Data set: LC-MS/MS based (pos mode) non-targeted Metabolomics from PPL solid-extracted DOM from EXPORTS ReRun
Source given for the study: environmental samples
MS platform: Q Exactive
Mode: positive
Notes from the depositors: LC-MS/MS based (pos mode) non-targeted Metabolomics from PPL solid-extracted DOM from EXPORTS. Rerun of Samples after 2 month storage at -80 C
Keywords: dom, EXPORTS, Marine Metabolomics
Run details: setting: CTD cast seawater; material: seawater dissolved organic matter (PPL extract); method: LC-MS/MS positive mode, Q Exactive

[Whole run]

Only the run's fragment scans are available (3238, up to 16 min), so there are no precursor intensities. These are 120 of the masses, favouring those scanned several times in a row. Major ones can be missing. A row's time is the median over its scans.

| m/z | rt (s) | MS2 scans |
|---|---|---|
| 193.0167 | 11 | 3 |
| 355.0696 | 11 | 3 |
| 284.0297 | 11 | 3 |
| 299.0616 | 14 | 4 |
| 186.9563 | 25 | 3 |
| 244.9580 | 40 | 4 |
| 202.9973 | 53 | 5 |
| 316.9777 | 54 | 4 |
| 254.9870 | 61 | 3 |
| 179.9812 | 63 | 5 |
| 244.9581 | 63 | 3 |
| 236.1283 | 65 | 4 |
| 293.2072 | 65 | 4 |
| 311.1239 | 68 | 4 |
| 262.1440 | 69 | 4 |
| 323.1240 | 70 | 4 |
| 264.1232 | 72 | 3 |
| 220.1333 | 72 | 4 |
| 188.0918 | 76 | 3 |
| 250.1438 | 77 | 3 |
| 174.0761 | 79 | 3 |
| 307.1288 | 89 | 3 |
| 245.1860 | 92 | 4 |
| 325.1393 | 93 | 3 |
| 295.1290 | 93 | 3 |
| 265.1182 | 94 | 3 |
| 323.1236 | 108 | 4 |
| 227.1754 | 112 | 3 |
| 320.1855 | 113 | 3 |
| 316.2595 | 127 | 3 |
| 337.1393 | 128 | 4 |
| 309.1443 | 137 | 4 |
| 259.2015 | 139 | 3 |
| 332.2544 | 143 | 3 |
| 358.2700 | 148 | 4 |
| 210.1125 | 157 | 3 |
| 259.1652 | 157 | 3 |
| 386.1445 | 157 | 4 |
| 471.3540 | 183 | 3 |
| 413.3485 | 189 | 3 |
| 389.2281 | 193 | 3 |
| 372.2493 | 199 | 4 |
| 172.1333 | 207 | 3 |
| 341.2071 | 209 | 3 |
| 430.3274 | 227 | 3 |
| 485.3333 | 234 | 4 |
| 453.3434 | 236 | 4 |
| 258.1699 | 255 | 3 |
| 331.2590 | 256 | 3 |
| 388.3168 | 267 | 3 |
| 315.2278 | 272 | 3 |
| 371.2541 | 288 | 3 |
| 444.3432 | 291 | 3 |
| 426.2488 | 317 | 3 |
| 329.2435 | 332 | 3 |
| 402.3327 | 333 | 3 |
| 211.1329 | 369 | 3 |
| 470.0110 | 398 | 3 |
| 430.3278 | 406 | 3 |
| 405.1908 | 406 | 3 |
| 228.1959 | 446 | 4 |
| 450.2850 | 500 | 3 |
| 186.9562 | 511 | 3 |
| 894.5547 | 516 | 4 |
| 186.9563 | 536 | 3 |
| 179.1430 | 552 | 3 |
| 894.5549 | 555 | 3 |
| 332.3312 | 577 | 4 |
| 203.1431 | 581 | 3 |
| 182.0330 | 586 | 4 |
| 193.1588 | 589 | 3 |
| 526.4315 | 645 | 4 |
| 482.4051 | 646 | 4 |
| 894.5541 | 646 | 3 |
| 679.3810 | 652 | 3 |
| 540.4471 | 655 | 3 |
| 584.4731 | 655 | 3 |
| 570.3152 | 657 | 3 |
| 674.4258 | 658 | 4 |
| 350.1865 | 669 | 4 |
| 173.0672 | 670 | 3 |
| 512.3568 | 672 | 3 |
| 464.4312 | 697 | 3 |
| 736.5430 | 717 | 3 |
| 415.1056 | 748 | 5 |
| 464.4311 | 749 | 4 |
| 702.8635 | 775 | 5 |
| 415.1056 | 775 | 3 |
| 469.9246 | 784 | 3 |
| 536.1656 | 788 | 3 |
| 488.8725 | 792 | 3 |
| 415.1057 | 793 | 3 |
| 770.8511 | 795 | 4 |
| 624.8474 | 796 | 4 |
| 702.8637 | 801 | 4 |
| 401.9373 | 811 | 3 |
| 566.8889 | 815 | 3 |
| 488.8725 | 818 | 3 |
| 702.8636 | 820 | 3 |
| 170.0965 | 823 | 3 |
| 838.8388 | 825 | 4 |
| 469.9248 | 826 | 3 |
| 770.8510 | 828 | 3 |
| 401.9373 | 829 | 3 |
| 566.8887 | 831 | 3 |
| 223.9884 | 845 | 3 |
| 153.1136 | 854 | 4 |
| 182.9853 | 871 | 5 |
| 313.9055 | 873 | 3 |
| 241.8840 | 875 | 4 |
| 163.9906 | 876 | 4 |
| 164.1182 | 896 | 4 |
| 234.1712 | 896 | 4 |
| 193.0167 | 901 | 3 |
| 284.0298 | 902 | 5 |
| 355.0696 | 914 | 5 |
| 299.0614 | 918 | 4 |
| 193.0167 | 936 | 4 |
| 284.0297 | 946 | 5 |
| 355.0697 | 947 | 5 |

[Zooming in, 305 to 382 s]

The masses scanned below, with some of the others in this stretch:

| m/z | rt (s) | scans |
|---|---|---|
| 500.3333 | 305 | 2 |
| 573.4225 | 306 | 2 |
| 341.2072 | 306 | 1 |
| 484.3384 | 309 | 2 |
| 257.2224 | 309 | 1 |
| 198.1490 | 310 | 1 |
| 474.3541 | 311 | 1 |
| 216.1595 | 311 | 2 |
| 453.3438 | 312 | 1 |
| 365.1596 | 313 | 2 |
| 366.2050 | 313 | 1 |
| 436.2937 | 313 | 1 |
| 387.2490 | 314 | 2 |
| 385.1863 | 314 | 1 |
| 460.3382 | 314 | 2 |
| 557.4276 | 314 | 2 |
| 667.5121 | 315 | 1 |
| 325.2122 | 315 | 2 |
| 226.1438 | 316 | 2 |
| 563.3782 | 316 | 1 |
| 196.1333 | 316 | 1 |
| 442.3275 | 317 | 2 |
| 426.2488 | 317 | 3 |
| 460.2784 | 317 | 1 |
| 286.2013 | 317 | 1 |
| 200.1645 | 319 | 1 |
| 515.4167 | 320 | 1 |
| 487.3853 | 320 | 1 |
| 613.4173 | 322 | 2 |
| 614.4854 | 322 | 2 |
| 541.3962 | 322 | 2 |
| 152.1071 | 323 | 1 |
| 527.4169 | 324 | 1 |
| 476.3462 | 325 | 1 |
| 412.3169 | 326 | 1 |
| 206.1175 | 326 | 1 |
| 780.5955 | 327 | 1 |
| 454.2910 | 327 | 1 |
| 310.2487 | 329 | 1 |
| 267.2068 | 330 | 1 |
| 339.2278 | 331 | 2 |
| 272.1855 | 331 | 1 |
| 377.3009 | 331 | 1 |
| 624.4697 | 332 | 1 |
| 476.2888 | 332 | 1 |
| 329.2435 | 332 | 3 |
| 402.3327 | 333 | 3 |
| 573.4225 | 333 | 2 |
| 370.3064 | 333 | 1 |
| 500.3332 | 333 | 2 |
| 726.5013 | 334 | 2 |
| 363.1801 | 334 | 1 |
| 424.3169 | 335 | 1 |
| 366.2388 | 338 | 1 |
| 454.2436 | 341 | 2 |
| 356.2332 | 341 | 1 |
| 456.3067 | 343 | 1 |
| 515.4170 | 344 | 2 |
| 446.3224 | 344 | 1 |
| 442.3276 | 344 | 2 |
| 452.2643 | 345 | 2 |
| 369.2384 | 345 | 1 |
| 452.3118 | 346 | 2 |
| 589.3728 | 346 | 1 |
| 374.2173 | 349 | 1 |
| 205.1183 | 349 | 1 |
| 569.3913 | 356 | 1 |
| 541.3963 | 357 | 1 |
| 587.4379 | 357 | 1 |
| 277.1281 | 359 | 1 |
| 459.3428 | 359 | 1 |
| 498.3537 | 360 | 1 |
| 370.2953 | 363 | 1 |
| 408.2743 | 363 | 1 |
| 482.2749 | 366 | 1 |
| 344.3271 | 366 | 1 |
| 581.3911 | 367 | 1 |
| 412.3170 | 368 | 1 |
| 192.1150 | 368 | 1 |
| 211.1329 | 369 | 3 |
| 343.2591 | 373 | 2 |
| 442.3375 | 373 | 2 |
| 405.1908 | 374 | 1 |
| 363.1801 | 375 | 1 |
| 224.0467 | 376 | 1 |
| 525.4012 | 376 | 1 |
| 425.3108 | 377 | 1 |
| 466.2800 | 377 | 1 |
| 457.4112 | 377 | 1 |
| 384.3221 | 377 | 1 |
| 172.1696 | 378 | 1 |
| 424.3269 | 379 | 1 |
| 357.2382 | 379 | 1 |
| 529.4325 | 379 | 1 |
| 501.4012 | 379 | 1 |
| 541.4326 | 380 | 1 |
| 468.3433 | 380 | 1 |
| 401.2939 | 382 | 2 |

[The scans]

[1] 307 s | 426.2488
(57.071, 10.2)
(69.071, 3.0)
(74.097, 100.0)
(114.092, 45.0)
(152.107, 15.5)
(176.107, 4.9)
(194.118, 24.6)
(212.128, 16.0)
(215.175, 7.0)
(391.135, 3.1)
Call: Small ions: 114.092 C6H12NO+, 74.097 C4H12N+. Formula: undetermined. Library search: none.

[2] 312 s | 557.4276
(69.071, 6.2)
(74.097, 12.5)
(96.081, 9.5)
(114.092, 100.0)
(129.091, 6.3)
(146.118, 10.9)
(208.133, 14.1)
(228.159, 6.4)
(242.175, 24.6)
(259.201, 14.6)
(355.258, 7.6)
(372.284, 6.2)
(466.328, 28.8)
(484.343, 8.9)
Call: Small ions: 146.118 C7H16NO2+, 129.091 C7H13O2+, 114.092 C6H12NO+, 96.081 C6H10N+, 74.097 C4H12N+, 69.071 C5H9+. Formula: undetermined. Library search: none.

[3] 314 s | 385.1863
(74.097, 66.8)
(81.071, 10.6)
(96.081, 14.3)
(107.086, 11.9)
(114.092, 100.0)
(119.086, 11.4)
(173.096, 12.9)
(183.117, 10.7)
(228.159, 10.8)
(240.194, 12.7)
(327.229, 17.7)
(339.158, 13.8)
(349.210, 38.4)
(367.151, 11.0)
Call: Neutral losses: HCl to 349.210. Small ions: 173.096 C12H13O+, 119.086 C9H11+, 114.092 C6H12NO+, 107.086 C8H11+, 96.081 C6H10N+, 74.097 C4H12N+. Formula: undetermined. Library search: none.

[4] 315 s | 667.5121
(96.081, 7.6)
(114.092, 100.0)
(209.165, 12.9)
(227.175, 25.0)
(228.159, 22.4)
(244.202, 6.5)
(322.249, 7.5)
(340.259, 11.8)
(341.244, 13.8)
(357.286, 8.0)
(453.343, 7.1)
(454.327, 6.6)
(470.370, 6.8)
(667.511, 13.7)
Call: Ion formula probably C35H67N6O6+.
Peak formulas, by exact mass: 667.511 = C35H67N6O6+ precursor; 470.370 = C24H48N5O4+; 341.244 = C18H33N2O4+; 340.259 = C16H32N6O2+•; 244.202 = C12H26N3O2+; 228.159 = C12H22NO3+; 227.175 = C12H23N2O2+; 209.165 = C12H21N2O+; 114.092 = C6H12NO+; 96.081 = C6H10N+
Structure candidates for C35H66N6O6 [M+H]+, most likely first: CCCCC(=O)NCCCCCC(=O)NCCCCCC(=O)NCCCCCC(=O)NCCCCCC(=O)NCCCCCC(N)=O (in silico): 12%; other: 88%

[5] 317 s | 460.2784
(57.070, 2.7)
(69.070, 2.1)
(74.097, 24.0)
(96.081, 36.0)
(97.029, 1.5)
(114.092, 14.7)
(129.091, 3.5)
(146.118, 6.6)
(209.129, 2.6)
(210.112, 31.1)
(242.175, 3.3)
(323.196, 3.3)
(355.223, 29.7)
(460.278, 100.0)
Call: Small ions: 146.118 C7H16NO2+, 129.091 C7H13O2+, 114.092 C6H12NO+, 96.081 C6H10N+, 74.097 C4H12N+, 69.070 C5H9+, 57.070 C4H9+. Formula: undetermined. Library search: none.

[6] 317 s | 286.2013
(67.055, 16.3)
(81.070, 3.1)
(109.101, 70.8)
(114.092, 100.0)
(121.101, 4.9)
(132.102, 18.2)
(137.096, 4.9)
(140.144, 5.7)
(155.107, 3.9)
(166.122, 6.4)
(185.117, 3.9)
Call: The ion is C15H28NO4+.
Peak formulas, by exact mass: 140.144 = C9H18N+; 137.096 = C9H13O+; 132.102 = C6H14NO2+; 121.101 = C9H13+; 114.092 = C6H12NO+; 109.101 = C8H13+; 67.055 = C5H7+

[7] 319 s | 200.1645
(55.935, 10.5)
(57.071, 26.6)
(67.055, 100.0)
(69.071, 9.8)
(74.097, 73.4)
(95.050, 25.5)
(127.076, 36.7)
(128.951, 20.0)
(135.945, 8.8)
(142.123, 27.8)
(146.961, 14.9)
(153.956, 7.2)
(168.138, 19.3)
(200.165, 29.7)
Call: C11H22NO2+; most likely C11H21NO2 as [M+H]+. No structure assigned.
Peak formulas, by exact mass: 200.165 = C11H22NO2+ precursor; 168.138 = C10H18NO+ (loss of CH4O); 142.123 = C8H16NO+ (loss of C3H6O); 127.076 = C7H11O2+ (loss of C4H11N); 95.050 = C6H7O+; 74.097 = C4H12N+; 69.071 = C5H9+; 67.055 = C5H7+; 57.071 = C4H9+

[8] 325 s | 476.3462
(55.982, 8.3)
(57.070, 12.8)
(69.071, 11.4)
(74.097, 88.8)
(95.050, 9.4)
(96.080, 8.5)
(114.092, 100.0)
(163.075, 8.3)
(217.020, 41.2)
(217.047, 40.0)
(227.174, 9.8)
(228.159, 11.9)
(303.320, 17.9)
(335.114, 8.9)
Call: Small ions: 114.092 C6H12NO+, 95.050 C6H7O+, 74.097 C4H12N+, 69.071 C5H9+, 57.070 C4H9+. Formula: undetermined. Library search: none.

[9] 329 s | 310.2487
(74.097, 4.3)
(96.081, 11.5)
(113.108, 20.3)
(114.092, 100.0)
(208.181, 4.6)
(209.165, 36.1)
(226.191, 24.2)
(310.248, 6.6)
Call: C17H32N3O2+; most likely C17H31N3O2 as [M+H]+. No structure assigned.
Peak formulas, by exact mass: 310.248 = C17H32N3O2+ precursor; 226.191 = C12H24N3O+ (loss of C5H8O); 209.165 = C12H21N2O+; 208.181 = C12H22N3+; 114.092 = C6H12NO+; 113.108 = C6H13N2+; 96.081 = C6H10N+; 74.097 = C4H12N+

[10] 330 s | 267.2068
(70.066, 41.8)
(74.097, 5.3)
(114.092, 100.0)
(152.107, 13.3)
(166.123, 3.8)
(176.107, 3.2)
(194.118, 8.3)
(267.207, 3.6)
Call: C15H27N2O2+; most likely C15H26N2O2 as [M+H]+. No structure assigned.
Peak formulas, by exact mass: 267.207 = C15H27N2O2+ precursor; 194.118 = C11H16NO2+ (loss of C4H11N); 152.107 = C9H14NO+; 114.092 = C6H12NO+; 74.097 = C4H12N+; 70.066 = C4H8N+

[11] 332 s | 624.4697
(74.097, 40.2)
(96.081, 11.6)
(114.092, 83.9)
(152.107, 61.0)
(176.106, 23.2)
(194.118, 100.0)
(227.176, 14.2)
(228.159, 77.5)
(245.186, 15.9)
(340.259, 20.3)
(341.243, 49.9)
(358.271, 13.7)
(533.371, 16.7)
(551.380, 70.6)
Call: Small ions: 152.107 C9H14NO+, 114.092 C6H12NO+, 96.081 C6H10N+, 74.097 C4H12N+. Formula: undetermined. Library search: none.

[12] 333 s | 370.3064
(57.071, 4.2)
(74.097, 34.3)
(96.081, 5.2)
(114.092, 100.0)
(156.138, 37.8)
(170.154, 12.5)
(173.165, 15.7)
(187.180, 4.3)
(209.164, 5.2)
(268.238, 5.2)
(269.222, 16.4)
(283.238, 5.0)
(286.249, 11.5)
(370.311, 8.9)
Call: C20H40N3O3+; most likely C20H39N3O3 as [M+H]+. No structure assigned.
Peak formulas, by exact mass: 370.311 = C20H40N3O3+ precursor; 286.249 = C15H32N3O2+ (loss of C5H8O); 283.238 = C16H31N2O2+ (loss of C4H9NO); 269.222 = C15H29N2O2+; 187.180 = C10H23N2O+; 173.165 = C9H21N2O+; 170.154 = C10H20NO+; 156.138 = C9H18NO+; 114.092 = C6H12NO+; 96.081 = C6H10N+; 74.097 = C4H12N+; 57.071 = C4H9+

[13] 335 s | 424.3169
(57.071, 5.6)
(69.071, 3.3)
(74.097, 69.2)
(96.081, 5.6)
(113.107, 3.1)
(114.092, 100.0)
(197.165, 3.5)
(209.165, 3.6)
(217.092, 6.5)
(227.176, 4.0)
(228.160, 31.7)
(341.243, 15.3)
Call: The ion is C23H42N3O4+. Another ion of the same compound would help confirm this.
Peak formulas, by exact mass: 228.160 = C12H22NO3+; 114.092 = C6H12NO+; 96.081 = C6H10N+; 74.097 = C4H12N+; 57.071 = C4H9+

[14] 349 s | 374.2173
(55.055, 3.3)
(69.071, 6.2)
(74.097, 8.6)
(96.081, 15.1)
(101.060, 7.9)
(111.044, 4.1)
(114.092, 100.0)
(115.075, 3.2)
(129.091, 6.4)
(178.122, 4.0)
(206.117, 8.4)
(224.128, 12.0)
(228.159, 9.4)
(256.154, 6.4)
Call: C18H32NO7+; most likely C18H31NO7 as [M+H]+. No structure assigned.
Peak formulas, by exact mass: 228.159 = C12H22NO3+; 224.128 = C12H18NO3+; 129.091 = C7H13O2+; 114.092 = C6H12NO+; 111.044 = C6H7O2+; 101.060 = C5H9O2+; 96.081 = C6H10N+; 74.097 = C4H12N+; 69.071 = C5H9+

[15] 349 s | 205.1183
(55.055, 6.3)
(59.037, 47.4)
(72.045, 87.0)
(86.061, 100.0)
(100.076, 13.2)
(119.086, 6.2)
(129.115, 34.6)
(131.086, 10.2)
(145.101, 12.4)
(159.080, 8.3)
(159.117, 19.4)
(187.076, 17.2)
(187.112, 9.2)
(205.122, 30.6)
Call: C8H17N2O4+; most likely C8H16N2O4 as [M+H]+. No structure assigned.
Peak formulas, by exact mass: 100.076 = C5H10NO+; 86.061 = C4H8NO+; 72.045 = C3H6NO+; 55.055 = C4H7+
Structure candidates for C8H16N2O4 [M+H]+, most likely first: (8-amino-8-oxooctyl) nitrate, NC(=O)CCCCCCCO[N+](=O)[O-]: 37%; other: 63%

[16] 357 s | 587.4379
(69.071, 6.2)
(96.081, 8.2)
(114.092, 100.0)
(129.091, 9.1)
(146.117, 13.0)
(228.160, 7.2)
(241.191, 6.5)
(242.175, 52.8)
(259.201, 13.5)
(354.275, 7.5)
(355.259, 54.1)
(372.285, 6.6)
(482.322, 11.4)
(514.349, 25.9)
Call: C30H59N4O7+; most likely C30H55N3O7 as [M+NH4]+. No structure assigned.
Peak formulas, by exact mass: 514.349 = C26H48N3O7+ (loss of C4H11N); 259.201 = C13H27N2O3+; 228.160 = C12H22NO3+; 146.117 = C7H16NO2+; 129.091 = C7H13O2+; 114.092 = C6H12NO+; 96.081 = C6H10N+; 69.071 = C5H9+

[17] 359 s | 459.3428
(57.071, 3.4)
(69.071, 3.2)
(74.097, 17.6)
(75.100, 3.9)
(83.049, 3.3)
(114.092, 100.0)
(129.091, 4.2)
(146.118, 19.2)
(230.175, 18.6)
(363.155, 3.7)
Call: The ion is C24H47N2O6+.
Peak formulas, by exact mass: 230.175 = C12H24NO3+; 146.118 = C7H16NO2+; 129.091 = C7H13O2+; 114.092 = C6H12NO+; 74.097 = C4H12N+
Structure candidates for C12H23NO3 [2M+H]+, most likely first: 6-(hexanoylamino)hexanoic acid, CCCCCC(=O)NCCCCCC(=O)O: 29%; methyl 6-(pentanoylamino)hexanoate, CCCCC(=O)NCCCCCC(=O)OC: 8%; 6-(4-methylpentanoylamino)hexanoic acid, CC(C)CCC(=O)NCCCCCC(=O)O: 6%; 6-(3-methylpentanoylamino)hexanoic acid, CCC(C)CC(=O)NCCCCCC(=O)O: 5%; other: 52%

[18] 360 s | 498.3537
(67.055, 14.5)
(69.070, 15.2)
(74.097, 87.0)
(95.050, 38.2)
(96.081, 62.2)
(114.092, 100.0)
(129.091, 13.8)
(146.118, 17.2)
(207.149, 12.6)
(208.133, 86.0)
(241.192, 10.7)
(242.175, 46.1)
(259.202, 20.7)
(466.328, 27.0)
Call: C26H48N3O6+; most likely C26H47N3O6 as [M+H]+. No structure assigned.
Peak formulas, by exact mass: 466.328 = C25H44N3O5+ (loss of CH4O); 259.202 = C13H27N2O3+; 242.175 = C13H24NO3+; 241.192 = C13H25N2O2+; 208.133 = C12H18NO2+; 207.149 = C12H19N2O+; 146.118 = C7H16NO2+; 129.091 = C7H13O2+; 114.092 = C6H12NO+; 96.081 = C6H10N+; 95.050 = C6H7O+; 74.097 = C4H12N+; 69.070 = C5H9+; 67.055 = C5H7+

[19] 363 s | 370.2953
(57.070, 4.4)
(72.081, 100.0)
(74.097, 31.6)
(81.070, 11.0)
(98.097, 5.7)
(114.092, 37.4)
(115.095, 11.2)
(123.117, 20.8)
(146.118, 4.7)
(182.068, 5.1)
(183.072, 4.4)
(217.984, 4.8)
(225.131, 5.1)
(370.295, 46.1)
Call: The ion is C21H40NO4+.
Peak formulas, by exact mass: 370.295 = C21H40NO4+ precursor; 146.118 = C7H16NO2+; 123.117 = C9H15+; 114.092 = C6H12NO+; 98.097 = C6H12N+; 81.070 = C6H9+; 74.097 = C4H12N+; 72.081 = C4H10N+; 57.070 = C4H9+

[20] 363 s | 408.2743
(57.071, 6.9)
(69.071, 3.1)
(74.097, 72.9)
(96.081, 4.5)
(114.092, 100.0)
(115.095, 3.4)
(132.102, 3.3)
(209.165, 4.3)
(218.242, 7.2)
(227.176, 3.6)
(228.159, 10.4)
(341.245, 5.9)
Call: Ion formula probably C23H38NO5+.
Peak formulas, by exact mass: 114.092 = C6H12NO+; 96.081 = C6H10N+; 74.097 = C4H12N+; 57.071 = C4H9+

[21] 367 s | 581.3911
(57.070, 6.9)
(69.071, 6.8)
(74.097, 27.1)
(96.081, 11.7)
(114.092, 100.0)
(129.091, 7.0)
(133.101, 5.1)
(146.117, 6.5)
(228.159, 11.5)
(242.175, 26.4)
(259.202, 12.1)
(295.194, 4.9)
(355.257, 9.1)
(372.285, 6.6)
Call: C30H53N4O7+; most likely C30H52N4O7 as [M+H]+. No structure assigned.
Peak formulas, by exact mass: 259.202 = C13H27N2O3+; 242.175 = C13H24NO3+; 146.117 = C7H16NO2+; 133.101 = C10H13+; 129.091 = C7H13O2+; 114.092 = C6H12NO+; 96.081 = C6H10N+; 74.097 = C4H12N+; 69.071 = C5H9+; 57.070 = C4H9+
Structure candidates for C30H52N4O7 [M+H]+, most likely first: COC(=O)CCCCCNC(=O)CCCCCNC(=O)CCCCCNC(=O)CCCCCN1C(=O)CC(C)C1=O (in silico): 14%; other: 86%

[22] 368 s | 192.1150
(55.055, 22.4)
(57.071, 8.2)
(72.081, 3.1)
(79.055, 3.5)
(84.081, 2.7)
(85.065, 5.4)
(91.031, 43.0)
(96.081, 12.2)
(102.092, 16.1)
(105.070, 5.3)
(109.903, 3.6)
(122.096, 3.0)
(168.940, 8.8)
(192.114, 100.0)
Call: C9H19ClNO+; most likely C9H18ClNO as [M+H]+. No structure assigned.
Peak formulas, by exact mass: 192.114 = C9H19ClNO+ precursor; 102.092 = C5H12NO+ (loss of C4H7Cl); 96.081 = C6H10N+; 91.031 = C4H8Cl+; 85.065 = C5H9O+; 84.081 = C5H10N+; 79.055 = C6H7+; 72.081 = C4H10N+; 57.071 = C4H9+; 55.055 = C4H7+
Structure candidates for C9H18ClNO [M+H]+, most likely first: N-(4-chlorobutyl)pentanamide, CCCCC(=O)NCCCCCl: 43%; N-(4-chlorobutyl)-3-methylbutanamide, CC(C)CC(=O)NCCCCCl: 18%; other: 39%

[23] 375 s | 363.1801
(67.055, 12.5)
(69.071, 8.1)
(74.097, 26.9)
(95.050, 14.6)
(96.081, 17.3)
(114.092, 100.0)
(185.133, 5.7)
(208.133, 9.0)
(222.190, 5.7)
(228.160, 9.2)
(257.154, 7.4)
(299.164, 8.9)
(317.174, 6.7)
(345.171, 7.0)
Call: C20H27O6+; most likely C20H26O6 as [M+H]+. No structure assigned. Some main peaks are unassigned, so the spectrum may be mixed.

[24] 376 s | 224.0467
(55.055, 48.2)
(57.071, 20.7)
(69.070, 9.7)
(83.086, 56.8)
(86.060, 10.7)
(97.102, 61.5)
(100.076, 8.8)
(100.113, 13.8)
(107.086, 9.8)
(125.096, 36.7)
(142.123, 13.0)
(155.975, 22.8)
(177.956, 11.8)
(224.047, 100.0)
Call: Small ions: 107.086 C8H11+, 86.060 C4H8NO+, 69.070 C5H9+. Formula: undetermined. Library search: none.

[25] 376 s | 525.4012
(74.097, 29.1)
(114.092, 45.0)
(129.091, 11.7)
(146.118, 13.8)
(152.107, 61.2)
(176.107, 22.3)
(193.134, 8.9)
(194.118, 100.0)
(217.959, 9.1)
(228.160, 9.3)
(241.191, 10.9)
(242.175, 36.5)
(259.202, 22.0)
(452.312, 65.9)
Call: Small ions: 152.107 C9H14NO+, 146.118 C7H16NO2+, 129.091 C7H13O2+, 114.092 C6H12NO+, 74.097 C4H12N+. Candidate ion formulas, none certain: C28H53N4O5+ 0.38. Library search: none.

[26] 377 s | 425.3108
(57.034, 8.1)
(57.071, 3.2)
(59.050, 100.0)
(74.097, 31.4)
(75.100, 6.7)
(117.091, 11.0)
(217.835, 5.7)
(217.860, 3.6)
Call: [M+H]+ of C21H44O8; a weak lead is CC(O)COCC(C)OCC(C)OCC(C)OCC(C)OCC(C)OCC(C)O or something close to it.
Peak formulas, by exact mass: 117.091 = C6H13O2+; 59.050 = C3H7O+; 57.034 = C3H5O+

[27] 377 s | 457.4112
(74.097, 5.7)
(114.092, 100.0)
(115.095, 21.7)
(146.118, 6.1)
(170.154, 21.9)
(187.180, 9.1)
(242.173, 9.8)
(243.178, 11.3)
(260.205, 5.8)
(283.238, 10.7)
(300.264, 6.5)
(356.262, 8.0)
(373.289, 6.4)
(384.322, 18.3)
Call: Small ions: 146.118 C7H16NO2+, 114.092 C6H12NO+, 74.097 C4H12N+. Candidate ion formulas, none certain: C25H53N4O3+ 0.11. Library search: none.

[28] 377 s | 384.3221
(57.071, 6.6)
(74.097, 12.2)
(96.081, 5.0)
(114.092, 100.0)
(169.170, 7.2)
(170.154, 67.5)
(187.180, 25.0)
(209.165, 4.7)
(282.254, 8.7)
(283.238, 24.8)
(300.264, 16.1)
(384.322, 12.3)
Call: C21H42N3O3+; most likely C21H41N3O3 as [M+H]+. No structure assigned.
Peak formulas, by exact mass: 384.322 = C21H42N3O3+ precursor; 283.238 = C16H31N2O2+; 209.165 = C12H21N2O+; 187.180 = C10H23N2O+; 170.154 = C10H20NO+; 169.170 = C10H21N2+; 114.092 = C6H12NO+; 96.081 = C6H10N+; 74.097 = C4H12N+; 57.071 = C4H9+

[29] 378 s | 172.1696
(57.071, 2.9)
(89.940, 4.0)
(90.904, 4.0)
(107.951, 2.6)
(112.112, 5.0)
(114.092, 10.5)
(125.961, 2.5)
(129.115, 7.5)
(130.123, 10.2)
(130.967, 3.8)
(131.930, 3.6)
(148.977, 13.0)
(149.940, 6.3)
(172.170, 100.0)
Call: The ion is C10H22NO+.

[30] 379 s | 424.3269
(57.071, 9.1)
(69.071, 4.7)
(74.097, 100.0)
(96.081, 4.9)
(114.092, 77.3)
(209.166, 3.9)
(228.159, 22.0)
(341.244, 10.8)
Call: The ion is C21H46NO7+. Another ion of the same compound would help confirm this.
Peak formulas, by exact mass: 228.159 = C12H22NO3+; 114.092 = C6H12NO+; 96.081 = C6H10N+; 74.097 = C4H12N+; 69.071 = C5H9+; 57.071 = C4H9+

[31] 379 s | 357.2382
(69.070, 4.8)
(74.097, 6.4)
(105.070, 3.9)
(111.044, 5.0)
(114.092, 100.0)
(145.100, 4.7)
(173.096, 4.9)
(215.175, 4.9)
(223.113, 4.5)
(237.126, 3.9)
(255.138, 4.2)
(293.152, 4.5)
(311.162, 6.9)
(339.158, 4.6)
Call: Ion formula probably C18H33N2O5+. Another ion of the same compound would help confirm this.
Peak formulas, by exact mass: 215.175 = C11H23N2O2+; 173.096 = C12H13O+; 114.092 = C6H12NO+; 111.044 = C6H7O2+; 74.097 = C4H12N+; 69.070 = C5H9+

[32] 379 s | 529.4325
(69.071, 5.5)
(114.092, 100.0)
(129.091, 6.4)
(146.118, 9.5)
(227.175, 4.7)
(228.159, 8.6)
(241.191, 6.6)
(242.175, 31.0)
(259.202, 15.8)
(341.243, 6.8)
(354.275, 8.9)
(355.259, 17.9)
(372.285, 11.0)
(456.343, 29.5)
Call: Small ions: 146.118 C7H16NO2+, 129.091 C7H13O2+, 114.092 C6H12NO+, 69.071 C5H9+. Candidate ion formulas, none certain: C28H57N4O5+ 0.09. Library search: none.

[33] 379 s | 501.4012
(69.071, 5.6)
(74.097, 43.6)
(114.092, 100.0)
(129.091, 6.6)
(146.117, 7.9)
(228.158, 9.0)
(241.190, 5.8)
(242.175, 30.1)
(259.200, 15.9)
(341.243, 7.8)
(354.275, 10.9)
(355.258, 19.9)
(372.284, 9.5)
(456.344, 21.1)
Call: Neutral losses: C2H7N to 456.344. Small ions: 114.092 C6H12NO+, 74.097 C4H12N+, 69.071 C5H9+. Candidate ion formulas, none certain: C26H53N4O5+ 0.10. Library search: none.

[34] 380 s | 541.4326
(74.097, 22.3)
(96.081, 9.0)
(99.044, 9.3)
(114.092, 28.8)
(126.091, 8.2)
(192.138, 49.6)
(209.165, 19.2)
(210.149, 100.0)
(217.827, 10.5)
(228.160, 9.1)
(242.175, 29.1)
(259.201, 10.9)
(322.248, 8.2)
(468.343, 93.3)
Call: Small ions: 126.091 C7H12NO+, 114.092 C6H12NO+, 99.044 C5H7O2+, 96.081 C6H10N+, 74.097 C4H12N+. Formula: undetermined. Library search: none.

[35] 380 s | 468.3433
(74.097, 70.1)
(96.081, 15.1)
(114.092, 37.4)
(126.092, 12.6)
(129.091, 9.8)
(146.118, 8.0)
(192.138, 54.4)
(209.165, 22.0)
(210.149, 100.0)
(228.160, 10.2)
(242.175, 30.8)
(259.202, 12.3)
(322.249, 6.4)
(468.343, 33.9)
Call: Ion formula probably C25H46N3O5+.
Peak formulas, by exact mass: 468.343 = C25H46N3O5+ precursor; 259.202 = C13H27N2O3+; 242.175 = C13H24NO3+; 228.160 = C12H22NO3+; 210.149 = C12H20NO2+; 209.165 = C12H21N2O+; 192.138 = C12H18NO+; 146.118 = C7H16NO2+; 129.091 = C7H13O2+; 126.092 = C7H12NO+; 114.092 = C6H12NO+; 96.081 = C6H10N+; 74.097 = C4H12N+

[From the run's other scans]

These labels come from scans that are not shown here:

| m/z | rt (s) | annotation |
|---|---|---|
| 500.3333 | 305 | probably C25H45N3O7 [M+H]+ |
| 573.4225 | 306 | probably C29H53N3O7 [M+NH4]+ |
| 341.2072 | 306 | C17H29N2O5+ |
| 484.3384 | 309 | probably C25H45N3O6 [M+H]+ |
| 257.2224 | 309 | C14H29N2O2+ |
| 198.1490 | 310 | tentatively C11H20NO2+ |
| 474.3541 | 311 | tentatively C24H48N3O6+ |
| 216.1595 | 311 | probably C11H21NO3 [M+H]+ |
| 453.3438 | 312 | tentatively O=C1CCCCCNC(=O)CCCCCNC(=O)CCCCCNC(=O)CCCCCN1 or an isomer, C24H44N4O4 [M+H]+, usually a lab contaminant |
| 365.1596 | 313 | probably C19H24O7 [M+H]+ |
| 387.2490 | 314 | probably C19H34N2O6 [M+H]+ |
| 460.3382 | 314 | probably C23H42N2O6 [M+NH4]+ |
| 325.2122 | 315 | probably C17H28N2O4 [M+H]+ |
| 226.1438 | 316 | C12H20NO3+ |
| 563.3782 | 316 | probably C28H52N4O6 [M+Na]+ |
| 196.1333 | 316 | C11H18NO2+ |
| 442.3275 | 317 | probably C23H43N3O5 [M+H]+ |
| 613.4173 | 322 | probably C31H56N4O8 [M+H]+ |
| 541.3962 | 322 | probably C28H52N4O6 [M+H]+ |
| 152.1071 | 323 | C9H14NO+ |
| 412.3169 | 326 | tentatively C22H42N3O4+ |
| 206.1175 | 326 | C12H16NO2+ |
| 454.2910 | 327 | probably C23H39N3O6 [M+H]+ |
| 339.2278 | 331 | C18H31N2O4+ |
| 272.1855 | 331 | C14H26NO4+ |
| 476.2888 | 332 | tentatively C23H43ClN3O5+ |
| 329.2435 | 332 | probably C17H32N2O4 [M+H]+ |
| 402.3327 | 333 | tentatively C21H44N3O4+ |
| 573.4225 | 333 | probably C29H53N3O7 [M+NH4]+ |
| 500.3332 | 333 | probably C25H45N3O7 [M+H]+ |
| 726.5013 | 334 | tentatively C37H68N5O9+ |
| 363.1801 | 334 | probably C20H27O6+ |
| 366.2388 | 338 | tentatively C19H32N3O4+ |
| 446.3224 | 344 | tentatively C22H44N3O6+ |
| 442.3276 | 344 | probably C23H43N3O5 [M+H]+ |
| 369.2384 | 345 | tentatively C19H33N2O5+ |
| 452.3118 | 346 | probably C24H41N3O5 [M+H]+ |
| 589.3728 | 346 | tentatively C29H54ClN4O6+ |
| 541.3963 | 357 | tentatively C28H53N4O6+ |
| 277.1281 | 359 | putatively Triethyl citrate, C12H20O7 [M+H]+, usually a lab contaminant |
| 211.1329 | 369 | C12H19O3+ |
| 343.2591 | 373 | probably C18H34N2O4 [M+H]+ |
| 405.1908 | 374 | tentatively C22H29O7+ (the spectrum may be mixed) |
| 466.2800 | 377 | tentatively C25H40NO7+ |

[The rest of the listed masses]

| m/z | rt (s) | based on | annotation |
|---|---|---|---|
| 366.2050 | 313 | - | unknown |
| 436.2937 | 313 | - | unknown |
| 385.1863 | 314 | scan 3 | unknown |
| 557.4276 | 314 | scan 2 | unknown |
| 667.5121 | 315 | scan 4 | tentatively C35H67N6O6+ |
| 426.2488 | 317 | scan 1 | unknown |
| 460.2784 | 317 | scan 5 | unknown |
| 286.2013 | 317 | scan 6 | C15H28NO4+ |
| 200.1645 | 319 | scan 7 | probably C11H21NO2 [M+H]+ |
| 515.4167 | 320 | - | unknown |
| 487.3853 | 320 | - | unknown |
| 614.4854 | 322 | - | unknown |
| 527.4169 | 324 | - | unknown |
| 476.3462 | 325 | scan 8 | unknown |
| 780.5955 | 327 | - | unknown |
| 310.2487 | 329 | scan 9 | probably C17H31N3O2 [M+H]+ |
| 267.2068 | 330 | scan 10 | probably C15H26N2O2 [M+H]+ |
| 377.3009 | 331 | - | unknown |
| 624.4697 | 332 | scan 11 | unknown |
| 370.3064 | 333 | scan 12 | probably C20H39N3O3 [M+H]+ |
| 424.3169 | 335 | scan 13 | probably C23H42N3O4+ |
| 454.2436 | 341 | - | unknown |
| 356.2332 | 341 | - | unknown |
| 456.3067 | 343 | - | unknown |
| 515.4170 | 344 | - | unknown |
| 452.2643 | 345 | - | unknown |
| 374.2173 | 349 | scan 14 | probably C18H31NO7 [M+H]+ |
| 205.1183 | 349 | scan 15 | probably C8H16N2O4 [M+H]+ |
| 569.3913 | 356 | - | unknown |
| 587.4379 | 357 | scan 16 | probably C30H55N3O7 [M+NH4]+ |
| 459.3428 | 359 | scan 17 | C24H47N2O6+ |
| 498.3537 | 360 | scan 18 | probably C26H47N3O6 [M+H]+ |
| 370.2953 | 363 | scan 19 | C21H40NO4+ |
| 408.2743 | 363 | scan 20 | tentatively C23H38NO5+ |
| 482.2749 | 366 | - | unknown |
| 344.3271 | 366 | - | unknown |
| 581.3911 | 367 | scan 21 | probably C30H52N4O7 [M+H]+ |
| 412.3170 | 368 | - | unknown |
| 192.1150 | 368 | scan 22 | probably C9H18ClNO [M+H]+ |
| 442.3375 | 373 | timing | probably [M+NH4]+ of the molecule that gives 425.3108 (tentatively CC(O)COCC(C)OCC(C)OCC(C)OCC(C)OCC(C)OCC(C)O or an isomer), usually a lab contaminant |
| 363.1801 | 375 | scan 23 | probably C20H26O6 [M+H]+ (the spectrum may be mixed) |
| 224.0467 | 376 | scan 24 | unknown |
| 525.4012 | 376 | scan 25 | unknown |
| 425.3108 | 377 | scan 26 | tentatively CC(O)COCC(C)OCC(C)OCC(C)OCC(C)OCC(C)OCC(C)O or an isomer, C21H44O8 [M+H]+, usually a lab contaminant |
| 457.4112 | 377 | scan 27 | unknown |
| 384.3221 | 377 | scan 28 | probably C21H41N3O3 [M+H]+ |
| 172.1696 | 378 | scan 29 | probably C10H22NO+ |
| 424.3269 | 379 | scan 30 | probably C21H46NO7+ |
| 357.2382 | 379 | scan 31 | tentatively C18H33N2O5+ |
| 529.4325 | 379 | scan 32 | unknown |
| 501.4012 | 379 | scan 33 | unknown |
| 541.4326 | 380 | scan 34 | unknown |
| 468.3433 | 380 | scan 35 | tentatively C25H46N3O5+ |
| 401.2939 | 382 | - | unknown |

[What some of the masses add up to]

- At 377 s, 2 masses probably come from one molecule, tentatively CC(O)COCC(C)OCC(C)OCC(C)OCC(C)OCC(C)OCC(C)O or an isomer (C21H44O8), usually a lab contaminant: 425.3108 [M+H]+ and 442.3375 [M+NH4]+.